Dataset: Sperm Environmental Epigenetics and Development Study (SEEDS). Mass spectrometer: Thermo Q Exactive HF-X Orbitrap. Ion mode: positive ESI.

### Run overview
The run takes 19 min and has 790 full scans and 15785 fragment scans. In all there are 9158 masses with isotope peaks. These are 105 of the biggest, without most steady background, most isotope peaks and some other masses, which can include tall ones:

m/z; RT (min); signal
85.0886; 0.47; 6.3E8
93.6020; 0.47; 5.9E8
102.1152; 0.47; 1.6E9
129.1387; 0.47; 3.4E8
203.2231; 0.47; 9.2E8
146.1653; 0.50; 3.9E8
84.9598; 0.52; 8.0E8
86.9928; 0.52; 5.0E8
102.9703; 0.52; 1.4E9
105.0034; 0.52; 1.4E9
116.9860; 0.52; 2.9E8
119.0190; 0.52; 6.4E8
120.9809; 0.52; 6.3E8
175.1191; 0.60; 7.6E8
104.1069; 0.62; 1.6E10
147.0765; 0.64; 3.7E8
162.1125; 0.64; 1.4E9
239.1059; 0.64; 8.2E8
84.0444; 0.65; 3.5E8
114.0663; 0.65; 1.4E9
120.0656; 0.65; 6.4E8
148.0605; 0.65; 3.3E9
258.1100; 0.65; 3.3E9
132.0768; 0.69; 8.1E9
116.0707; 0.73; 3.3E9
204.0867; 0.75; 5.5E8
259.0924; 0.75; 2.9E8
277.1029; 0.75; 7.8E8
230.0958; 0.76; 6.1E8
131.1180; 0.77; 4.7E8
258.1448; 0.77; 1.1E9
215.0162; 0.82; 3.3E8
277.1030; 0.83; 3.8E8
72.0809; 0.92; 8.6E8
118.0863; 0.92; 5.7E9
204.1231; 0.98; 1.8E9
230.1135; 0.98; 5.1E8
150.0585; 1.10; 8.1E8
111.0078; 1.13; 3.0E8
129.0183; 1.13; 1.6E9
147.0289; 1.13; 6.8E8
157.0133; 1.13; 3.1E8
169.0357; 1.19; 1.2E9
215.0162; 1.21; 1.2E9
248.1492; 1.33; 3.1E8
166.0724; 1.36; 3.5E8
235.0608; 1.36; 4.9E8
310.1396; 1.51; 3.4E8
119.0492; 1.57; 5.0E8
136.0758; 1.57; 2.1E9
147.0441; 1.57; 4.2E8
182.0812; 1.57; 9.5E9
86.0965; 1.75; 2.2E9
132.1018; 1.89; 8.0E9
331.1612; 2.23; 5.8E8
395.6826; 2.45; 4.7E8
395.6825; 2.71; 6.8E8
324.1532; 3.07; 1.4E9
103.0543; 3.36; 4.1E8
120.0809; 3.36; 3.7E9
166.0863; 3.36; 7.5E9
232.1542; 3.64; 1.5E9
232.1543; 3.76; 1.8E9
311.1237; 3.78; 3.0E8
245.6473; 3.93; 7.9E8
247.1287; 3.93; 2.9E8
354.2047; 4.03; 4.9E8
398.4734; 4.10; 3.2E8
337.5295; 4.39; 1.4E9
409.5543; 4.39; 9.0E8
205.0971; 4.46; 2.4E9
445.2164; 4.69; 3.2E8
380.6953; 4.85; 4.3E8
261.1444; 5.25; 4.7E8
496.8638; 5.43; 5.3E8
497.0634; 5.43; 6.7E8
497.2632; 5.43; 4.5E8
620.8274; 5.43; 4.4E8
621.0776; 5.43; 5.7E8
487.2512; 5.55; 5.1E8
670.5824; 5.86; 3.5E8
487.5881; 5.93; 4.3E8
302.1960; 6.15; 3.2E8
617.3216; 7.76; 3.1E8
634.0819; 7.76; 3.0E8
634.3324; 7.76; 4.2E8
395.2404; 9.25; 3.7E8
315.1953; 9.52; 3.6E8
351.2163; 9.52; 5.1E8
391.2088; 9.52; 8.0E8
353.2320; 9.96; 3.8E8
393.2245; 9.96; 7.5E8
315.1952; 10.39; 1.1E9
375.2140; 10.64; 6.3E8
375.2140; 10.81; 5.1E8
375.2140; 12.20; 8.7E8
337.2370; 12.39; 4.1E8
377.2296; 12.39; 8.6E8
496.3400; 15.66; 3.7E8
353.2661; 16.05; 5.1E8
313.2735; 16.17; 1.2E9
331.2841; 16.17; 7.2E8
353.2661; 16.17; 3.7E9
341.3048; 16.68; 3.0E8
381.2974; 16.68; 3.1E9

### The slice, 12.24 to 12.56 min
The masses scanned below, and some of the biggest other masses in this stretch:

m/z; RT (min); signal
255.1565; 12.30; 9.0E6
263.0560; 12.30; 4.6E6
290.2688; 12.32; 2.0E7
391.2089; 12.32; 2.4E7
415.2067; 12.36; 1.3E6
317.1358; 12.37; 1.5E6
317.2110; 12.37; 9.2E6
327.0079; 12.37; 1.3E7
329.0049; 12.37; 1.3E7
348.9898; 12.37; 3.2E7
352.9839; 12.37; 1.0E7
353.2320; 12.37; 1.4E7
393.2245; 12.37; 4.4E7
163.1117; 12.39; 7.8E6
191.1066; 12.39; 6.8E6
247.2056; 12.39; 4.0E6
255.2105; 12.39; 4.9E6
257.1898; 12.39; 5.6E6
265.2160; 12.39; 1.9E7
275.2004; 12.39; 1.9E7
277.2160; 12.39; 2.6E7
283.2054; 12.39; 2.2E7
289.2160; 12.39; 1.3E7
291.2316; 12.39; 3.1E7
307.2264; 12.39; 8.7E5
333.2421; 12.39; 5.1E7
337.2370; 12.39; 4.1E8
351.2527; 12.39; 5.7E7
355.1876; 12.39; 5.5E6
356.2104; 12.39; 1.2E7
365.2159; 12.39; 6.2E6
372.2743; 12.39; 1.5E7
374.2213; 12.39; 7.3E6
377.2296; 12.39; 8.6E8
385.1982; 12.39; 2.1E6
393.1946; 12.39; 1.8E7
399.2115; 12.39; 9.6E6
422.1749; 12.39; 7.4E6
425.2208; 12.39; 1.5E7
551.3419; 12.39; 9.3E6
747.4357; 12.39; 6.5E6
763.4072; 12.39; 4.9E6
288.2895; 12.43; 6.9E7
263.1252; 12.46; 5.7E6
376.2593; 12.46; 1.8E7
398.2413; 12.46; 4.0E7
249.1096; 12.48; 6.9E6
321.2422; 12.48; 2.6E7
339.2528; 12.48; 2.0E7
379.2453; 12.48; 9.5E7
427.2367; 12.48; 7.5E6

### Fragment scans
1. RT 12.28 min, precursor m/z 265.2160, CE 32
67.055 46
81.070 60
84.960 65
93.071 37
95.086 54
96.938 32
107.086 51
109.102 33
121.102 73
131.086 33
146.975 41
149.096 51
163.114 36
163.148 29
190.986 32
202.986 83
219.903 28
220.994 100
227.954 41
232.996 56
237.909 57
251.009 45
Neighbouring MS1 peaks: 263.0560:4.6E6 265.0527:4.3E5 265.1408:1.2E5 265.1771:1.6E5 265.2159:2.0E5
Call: Best ion formula, uncertain: C17H29O2+. The spectrum may be mixed.

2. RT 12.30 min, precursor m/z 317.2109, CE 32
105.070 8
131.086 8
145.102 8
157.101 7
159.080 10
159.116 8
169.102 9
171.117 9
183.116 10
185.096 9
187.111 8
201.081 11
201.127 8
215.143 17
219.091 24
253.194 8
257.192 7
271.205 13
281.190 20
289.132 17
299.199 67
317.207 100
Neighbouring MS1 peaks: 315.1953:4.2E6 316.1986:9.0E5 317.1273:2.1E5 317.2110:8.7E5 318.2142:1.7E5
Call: Losses from the precursor: 2 H2O to 281.190, CH2O2 to 271.205. By mass alone: 171.117 C13H15+, 169.102 C13H13+, 145.102 C11H13+, 131.086 C10H11+, 105.070 C8H9+.

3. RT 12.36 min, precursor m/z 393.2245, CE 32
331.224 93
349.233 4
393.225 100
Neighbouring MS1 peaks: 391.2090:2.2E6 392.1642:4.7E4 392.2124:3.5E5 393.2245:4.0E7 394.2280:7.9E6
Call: Best ion formula, uncertain: C20H34NaO6+. Estimated probability 0.73.
Peak assignments:
393.225 C20H34NaO6+ precursor
331.224 C19H32NaO3+ (loss of CH2O3)

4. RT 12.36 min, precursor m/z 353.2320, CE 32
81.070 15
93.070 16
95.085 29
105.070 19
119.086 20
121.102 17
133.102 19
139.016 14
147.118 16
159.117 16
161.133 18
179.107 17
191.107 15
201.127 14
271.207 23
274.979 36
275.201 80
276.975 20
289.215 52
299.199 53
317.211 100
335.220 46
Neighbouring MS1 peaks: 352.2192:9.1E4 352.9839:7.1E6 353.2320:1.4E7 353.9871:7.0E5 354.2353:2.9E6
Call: Ion C20H33O5+, likely [M+H]+ of C20H32O5; structure open. Estimated probability 0.82.
Peak assignments:
317.211 C20H29O3+ (loss of 2 H2O)
275.201 C18H27O2+ (loss of C2H6O3)
271.207 C19H27O+
191.107 C12H15O2+ (loss of C8H18O3)
179.107 C11H15O2+ (loss of C9H18O3)
161.133 C12H17+ (loss of C8H16O5)
159.117 C12H15+ (loss of C8H18O5)
147.118 C11H15+
133.102 C10H13+
121.102 C9H13+
119.086 C9H11+
105.070 C8H9+
95.085 C7H11+
93.070 C7H9+
81.070 C6H9+

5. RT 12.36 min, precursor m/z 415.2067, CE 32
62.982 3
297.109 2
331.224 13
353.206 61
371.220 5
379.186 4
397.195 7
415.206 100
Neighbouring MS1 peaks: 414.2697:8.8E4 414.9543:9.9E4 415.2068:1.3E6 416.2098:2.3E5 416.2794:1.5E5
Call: Unassigned.

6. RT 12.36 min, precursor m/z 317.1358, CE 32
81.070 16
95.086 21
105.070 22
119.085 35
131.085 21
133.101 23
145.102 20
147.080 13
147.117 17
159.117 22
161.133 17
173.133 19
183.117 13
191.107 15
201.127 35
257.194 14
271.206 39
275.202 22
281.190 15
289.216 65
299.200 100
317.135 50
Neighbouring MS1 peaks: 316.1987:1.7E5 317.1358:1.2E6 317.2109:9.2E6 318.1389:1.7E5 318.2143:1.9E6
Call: Ion C16H22NaO5+, likely [M+Na]+ of C16H22O5; structure open. Estimated probability 0.81. The spectrum may be mixed.
Peak assignments:
317.135 C16H22NaO5+ precursor
201.127 C14H17O+ (loss of C2H5NaO4)
191.107 C12H15O2+ (loss of C4H7NaO3)
183.117 C14H15+
173.133 C13H17+ (loss of C3H5NaO5)
161.133 C12H17+ (loss of C4H5NaO5)
159.117 C12H15+ (loss of C4H7NaO5)
147.117 C11H15+ (loss of C5H7NaO5)
147.080 C10H11O+ (loss of C6H11NaO4)
145.102 C11H13+ (loss of C5H9NaO5)
133.101 C10H13+ (loss of C6H9NaO5)
131.085 C10H11+ (loss of C6H11NaO5)
119.085 C9H11+ (loss of C7H11NaO5)
105.070 C8H9+
95.086 C7H11+
81.070 C6H9+

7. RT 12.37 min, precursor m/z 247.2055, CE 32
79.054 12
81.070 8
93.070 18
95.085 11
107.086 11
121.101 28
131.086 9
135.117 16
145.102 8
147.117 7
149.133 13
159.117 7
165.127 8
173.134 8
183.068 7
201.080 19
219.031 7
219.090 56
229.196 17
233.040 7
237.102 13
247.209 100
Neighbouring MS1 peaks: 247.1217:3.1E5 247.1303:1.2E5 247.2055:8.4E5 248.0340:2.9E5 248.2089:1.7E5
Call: Losses from the precursor: H2O to 229.196. By mass alone: 159.117 C12H15+, 149.133 C11H17+, 147.117 C11H15+, 135.117 C10H15+, 131.086 C10H11+, 121.101 C9H13+, 107.086 C8H11+, 95.085 C7H11+, 93.070 C7H9+, 81.070 C6H9+, 79.054 C6H7+.

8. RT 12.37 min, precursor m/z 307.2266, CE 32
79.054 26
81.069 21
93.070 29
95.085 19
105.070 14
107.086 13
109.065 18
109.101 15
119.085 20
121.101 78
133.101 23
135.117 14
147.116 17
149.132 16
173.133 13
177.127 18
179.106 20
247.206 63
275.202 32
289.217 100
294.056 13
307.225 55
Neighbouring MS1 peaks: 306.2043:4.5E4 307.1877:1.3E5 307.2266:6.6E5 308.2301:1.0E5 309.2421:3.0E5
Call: Composition C19H31O3+; not identified further. Estimated probability 1.00.
Chance of each structure for C19H30O3 [M+H]+:
Oxandrolone, CC12COC(=O)CC1CCC1C2CCC2(C)C1CCC2(C)O (0.15)
other (0.85)
Peak assignments:
307.225 C19H31O3+ precursor
289.217 C19H29O2+ (loss of H2O)
247.206 C17H27O+ (loss of C2H4O2)
179.106 C11H15O2+ (loss of C8H16O)
177.127 C12H17O+ (loss of C7H14O2)
173.133 C13H17+ (loss of C6H14O3)
149.132 C11H17+ (loss of C8H14O3)
135.117 C10H15+ (loss of C9H16O3)
133.101 C10H13+ (loss of C9H18O3)
121.101 C9H13+ (loss of C10H18O3)
119.085 C9H11+ (loss of C10H20O3)
109.101 C8H13+ (loss of C11H18O3)
109.065 C7H9O+ (loss of C12H22O2)
107.086 C8H11+
105.070 C8H9+
95.085 C7H11+
93.070 C7H9+
81.069 C6H9+
79.054 C6H7+

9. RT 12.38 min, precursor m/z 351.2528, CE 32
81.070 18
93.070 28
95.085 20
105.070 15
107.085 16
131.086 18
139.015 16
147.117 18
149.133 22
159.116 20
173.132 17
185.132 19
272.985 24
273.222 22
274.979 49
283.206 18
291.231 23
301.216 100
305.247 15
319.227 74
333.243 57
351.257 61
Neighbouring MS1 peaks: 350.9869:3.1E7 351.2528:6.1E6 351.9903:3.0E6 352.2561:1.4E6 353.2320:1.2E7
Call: Composition C21H35O4+; not identified further. Estimated probability 1.00.
Peak assignments:
351.257 C21H35O4+ precursor
333.243 C21H33O3+ (loss of H2O)
319.227 C20H31O3+ (loss of CH4O)
305.247 C20H33O2+ (loss of CH2O2)
301.216 C20H29O2+
283.206 C20H27O+
273.222 C19H29O+ (loss of C2H6O3)
173.132 C13H17+ (loss of C8H18O4)
159.116 C12H15+ (loss of C9H20O4)
149.133 C11H17+
147.117 C11H15+
131.086 C10H11+
107.085 C8H11+
105.070 C8H9+
95.085 C7H11+
93.070 C7H9+
81.070 C6H9+

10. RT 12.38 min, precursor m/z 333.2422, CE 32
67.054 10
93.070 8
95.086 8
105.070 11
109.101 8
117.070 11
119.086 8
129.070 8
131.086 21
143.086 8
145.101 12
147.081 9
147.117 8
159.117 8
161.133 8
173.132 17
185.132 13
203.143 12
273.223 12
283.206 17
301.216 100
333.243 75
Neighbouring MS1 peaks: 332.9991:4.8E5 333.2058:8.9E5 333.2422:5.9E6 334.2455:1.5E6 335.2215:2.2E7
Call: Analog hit: Prostaglandin A1 | CCCCCC(O)C=CC1C=CC(=O)C1CCCCCCC(=O)O | [M+H-H2O]+ | delta +14.0157 | +CH2. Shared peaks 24, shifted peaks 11. Ion formula C21H33O3+. Reads as one more CH2 (methylated form or homolog). The link is tentative.
Peak assignments:
333.243 C21H33O3+ precursor
301.216 C20H29O2+ (loss of CH4O)
283.206 C20H27O+
203.143 C14H19O+ (loss of C7H14O2)
185.132 C14H17+ (loss of C7H16O3)
173.132 C13H17+ (loss of C8H16O3)
161.133 C12H17+ (loss of C9H16O3)
159.117 C12H15+ (loss of C9H18O3)
147.117 C11H15+ (loss of C10H18O3)
147.081 C10H11O+ (loss of C11H22O2)
145.101 C11H13+ (loss of C10H20O3)
143.086 C11H11+ (loss of C10H22O3)
131.086 C10H11+
129.070 C10H9+
119.086 C9H11+
117.070 C9H9+
109.101 C8H13+
105.070 C8H9+
95.086 C7H11+
93.070 C7H9+
67.054 C5H7+

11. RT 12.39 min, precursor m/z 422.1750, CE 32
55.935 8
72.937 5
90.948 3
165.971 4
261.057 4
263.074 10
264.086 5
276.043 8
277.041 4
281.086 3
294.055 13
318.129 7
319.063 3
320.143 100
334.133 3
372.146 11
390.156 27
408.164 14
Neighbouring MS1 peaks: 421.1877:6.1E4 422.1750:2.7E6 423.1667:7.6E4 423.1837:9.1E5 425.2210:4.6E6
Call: Likely iron adduct ion: FeC16H35N4O3Cl+. Estimated probability 0.69.

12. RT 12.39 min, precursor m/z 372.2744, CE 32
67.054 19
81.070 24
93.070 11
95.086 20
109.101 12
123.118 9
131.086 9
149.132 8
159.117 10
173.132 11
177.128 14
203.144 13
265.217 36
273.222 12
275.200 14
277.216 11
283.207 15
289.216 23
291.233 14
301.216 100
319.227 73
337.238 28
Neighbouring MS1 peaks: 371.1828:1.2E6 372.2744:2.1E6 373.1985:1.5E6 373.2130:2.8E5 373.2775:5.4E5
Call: Ion C20H38NO5+, likely [M+NH4]+ of C20H34O5; structure open. Estimated probability 1.00. Class: Fatty Acyls.
Peak assignments:
337.238 C20H33O4+ (loss of H2O + NH3)
319.227 C20H31O3+ (loss of 2 H2O + NH3)
301.216 C20H29O2+
291.233 C19H31O2+
289.216 C19H29O2+
283.207 C20H27O+
277.216 C18H29O2+
275.200 C18H27O2+
273.222 C19H29O+
265.217 C17H29O2+ (loss of C3H9NO3)
203.144 C14H19O+
177.128 C12H17O+
173.132 C13H17+
159.117 C12H15+
149.132 C11H17+
131.086 C10H11+
123.118 C9H15+
109.101 C8H13+
95.086 C7H11+
93.070 C7H9+
81.070 C6H9+
67.054 C5H7+

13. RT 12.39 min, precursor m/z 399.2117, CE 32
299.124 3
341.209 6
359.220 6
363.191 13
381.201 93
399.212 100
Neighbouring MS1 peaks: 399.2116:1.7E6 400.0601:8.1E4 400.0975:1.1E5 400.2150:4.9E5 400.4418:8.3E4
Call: Elutes with scan 12, and the two masses fit one molecule, C20H34O5, as [M+NH4]+ there and [M+2Na-H]+ here. From this scan alone: Losses from the precursor: H2O to 381.201, 2 H2O to 363.191.

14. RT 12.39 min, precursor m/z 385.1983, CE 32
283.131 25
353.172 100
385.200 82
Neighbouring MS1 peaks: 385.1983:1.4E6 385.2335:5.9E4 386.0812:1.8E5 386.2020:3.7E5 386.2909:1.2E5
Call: Best ion formula, uncertain: C21H30NaO5+. Estimated probability 0.76.
Chance of each structure for C21H30O5 [M+Na]+:
Eurotiumide G, CCCCCC1OC(OC)c2c3c(cc(O)c2C1OC)C=CC(C)(C)O3 (0.15)
other (0.85)
Peak assignments:
385.200 C21H30NaO5+ precursor
353.172 C20H26NaO4+ (loss of CH4O)
283.131 C16H20NaO3+ (loss of C5H10O2)

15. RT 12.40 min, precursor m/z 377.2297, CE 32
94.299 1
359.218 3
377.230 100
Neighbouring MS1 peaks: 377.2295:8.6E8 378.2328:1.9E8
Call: Elutes with scan 12, and the two masses fit one molecule, C20H34O5, as [M+NH4]+ there and [M+Na]+ here. Tentatively dinoprost, CCCCCC(O)C=CC1C(O)CC(O)C1CC=CCCCC(=O)O (C20H34O5, [M+Na]+). A better scan would help confirm this. Estimated probability 0.60.
Chance of each structure for C20H34O5 [M+Na]+:
dinoprost, CCCCCC(O)C=CC1C(O)CC(O)C1CC=CCCCC(=O)O (0.60)
5-F2c-IsoP, CCCCCC=CCC1C(O)CC(O)C1C=CC(O)CCCC(=O)O (0.07)
CCC(O)C=CC1C(O)CC(O)C1CC=CCCCCCCC(=O)O (0.05)
11-epi-8-F2t-IsoP, CCCCCC1C(O)CC(O)C1C=CC(O)CC=CCCCC(=O)O (0.05)
CCCCCC=CCC(O)C=CC1C(O)CC(O)C1CCCC(=O)O (0.04)
other (0.19)
Peak assignments:
377.230 C20H34NaO5+ precursor
359.218 C20H32NaO4+ (loss of H2O)

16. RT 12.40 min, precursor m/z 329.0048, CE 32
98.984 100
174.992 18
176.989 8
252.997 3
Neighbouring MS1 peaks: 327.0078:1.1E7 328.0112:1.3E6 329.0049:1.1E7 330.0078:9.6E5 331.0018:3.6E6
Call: Best ion formula, uncertain: C9H19Cl3O4P+. The selected precursor is its M+2 isotope peak. Estimated probability 0.78.

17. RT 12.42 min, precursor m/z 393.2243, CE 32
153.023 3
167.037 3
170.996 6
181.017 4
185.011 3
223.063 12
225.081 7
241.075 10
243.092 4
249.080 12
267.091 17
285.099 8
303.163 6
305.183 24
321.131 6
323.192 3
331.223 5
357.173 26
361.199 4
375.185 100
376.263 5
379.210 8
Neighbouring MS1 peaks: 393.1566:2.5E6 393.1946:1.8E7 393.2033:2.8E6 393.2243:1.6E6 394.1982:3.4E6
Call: Best ion formula, uncertain: C20H34NaO6+. A better scan would help confirm this. Some main peaks are unassigned, so the spectrum may be mixed. The spectrum may be mixed.

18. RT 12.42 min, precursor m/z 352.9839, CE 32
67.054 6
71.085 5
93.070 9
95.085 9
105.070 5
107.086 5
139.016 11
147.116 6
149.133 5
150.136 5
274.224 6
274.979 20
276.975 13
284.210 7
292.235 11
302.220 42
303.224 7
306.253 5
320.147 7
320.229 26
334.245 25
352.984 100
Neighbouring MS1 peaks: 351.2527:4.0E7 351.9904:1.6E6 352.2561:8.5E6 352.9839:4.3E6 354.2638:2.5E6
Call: Likely inorganic or metal-containing ion. A better scan would help confirm this. Estimated probability 0.78. The spectrum may be mixed.

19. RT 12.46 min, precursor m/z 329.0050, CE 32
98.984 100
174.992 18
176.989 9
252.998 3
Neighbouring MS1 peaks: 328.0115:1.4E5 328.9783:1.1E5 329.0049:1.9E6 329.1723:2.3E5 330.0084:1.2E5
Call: Best ion formula, uncertain: C9H19Cl3O4P+. The selected precursor is its M+2 isotope peak. Estimated probability 0.78.

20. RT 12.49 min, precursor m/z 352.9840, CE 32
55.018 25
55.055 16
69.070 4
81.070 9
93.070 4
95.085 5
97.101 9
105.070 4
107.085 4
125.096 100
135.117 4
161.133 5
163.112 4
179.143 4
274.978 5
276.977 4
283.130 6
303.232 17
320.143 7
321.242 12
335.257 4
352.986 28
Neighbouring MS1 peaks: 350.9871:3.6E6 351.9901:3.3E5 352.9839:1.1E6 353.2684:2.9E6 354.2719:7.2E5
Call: Likely inorganic or metal-containing ion. A better scan would help confirm this. Estimated probability 0.78. The spectrum may be mixed.

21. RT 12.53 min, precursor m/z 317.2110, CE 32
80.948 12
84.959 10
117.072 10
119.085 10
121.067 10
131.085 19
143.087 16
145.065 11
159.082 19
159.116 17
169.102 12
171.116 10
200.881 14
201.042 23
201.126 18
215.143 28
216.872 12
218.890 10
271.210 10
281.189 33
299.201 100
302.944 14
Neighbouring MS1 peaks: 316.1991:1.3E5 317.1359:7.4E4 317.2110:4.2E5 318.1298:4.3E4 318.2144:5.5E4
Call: Losses from the precursor: H2O to 299.201. By mass alone: 169.102 C13H13+, 159.116 C12H15+, 131.085 C10H11+, 119.085 C9H11+.

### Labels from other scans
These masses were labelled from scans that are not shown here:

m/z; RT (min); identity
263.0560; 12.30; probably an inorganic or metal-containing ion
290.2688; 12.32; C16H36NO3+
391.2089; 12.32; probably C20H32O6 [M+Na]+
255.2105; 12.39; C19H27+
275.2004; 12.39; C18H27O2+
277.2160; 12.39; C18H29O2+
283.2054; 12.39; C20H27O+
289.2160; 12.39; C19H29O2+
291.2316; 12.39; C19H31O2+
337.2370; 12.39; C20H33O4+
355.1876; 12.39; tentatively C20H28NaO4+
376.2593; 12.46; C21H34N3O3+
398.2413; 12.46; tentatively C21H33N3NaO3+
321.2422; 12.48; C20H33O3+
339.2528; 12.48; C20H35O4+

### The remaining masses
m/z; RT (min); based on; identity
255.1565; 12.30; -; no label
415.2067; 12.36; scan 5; no label
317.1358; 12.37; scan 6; probably C16H22O5 [M+Na]+ (the spectrum may be mixed)
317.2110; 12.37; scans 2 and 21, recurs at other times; no label (perhaps background, or a peak's tail)
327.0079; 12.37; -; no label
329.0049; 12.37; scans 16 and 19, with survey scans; probably an isotope peak of 327.0079
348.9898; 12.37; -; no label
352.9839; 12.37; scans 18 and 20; probably an inorganic or metal-containing ion
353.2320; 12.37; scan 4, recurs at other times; probably C20H32O5 [M+H]+ (perhaps background, or a peak's tail)
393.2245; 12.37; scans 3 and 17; tentatively C20H34NaO6+
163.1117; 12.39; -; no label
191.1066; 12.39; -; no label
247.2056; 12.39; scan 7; no label
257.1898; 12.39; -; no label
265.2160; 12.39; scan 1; tentatively C17H29O2+ (the spectrum may be mixed)
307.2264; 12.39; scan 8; C19H31O3+
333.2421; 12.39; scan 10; C21H33O3+
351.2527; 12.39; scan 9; C21H35O4+
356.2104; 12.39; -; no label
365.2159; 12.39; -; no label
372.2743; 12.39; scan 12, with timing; probably [M+NH4]+ of the molecule that gives 377.2296 (tentatively dinoprost)
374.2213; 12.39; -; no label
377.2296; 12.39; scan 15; tentatively dinoprost, C20H34O5 [M+Na]+
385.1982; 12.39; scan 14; tentatively C21H30NaO5+
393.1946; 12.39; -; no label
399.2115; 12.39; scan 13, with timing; probably [M+2Na-H]+ of the molecule that gives 377.2296 (tentatively dinoprost)
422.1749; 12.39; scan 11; probably an iron adduct ion
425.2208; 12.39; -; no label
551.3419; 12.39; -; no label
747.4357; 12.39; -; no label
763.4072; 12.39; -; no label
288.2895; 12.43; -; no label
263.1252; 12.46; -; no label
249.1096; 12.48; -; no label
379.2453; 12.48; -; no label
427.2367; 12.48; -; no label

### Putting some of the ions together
- At 12.39 min, 3 masses probably come from one molecule, tentatively dinoprost (C20H34O5): 377.2296 [M+Na]+, 372.2743 [M+NH4]+ and 399.2115 [M+2Na-H]+.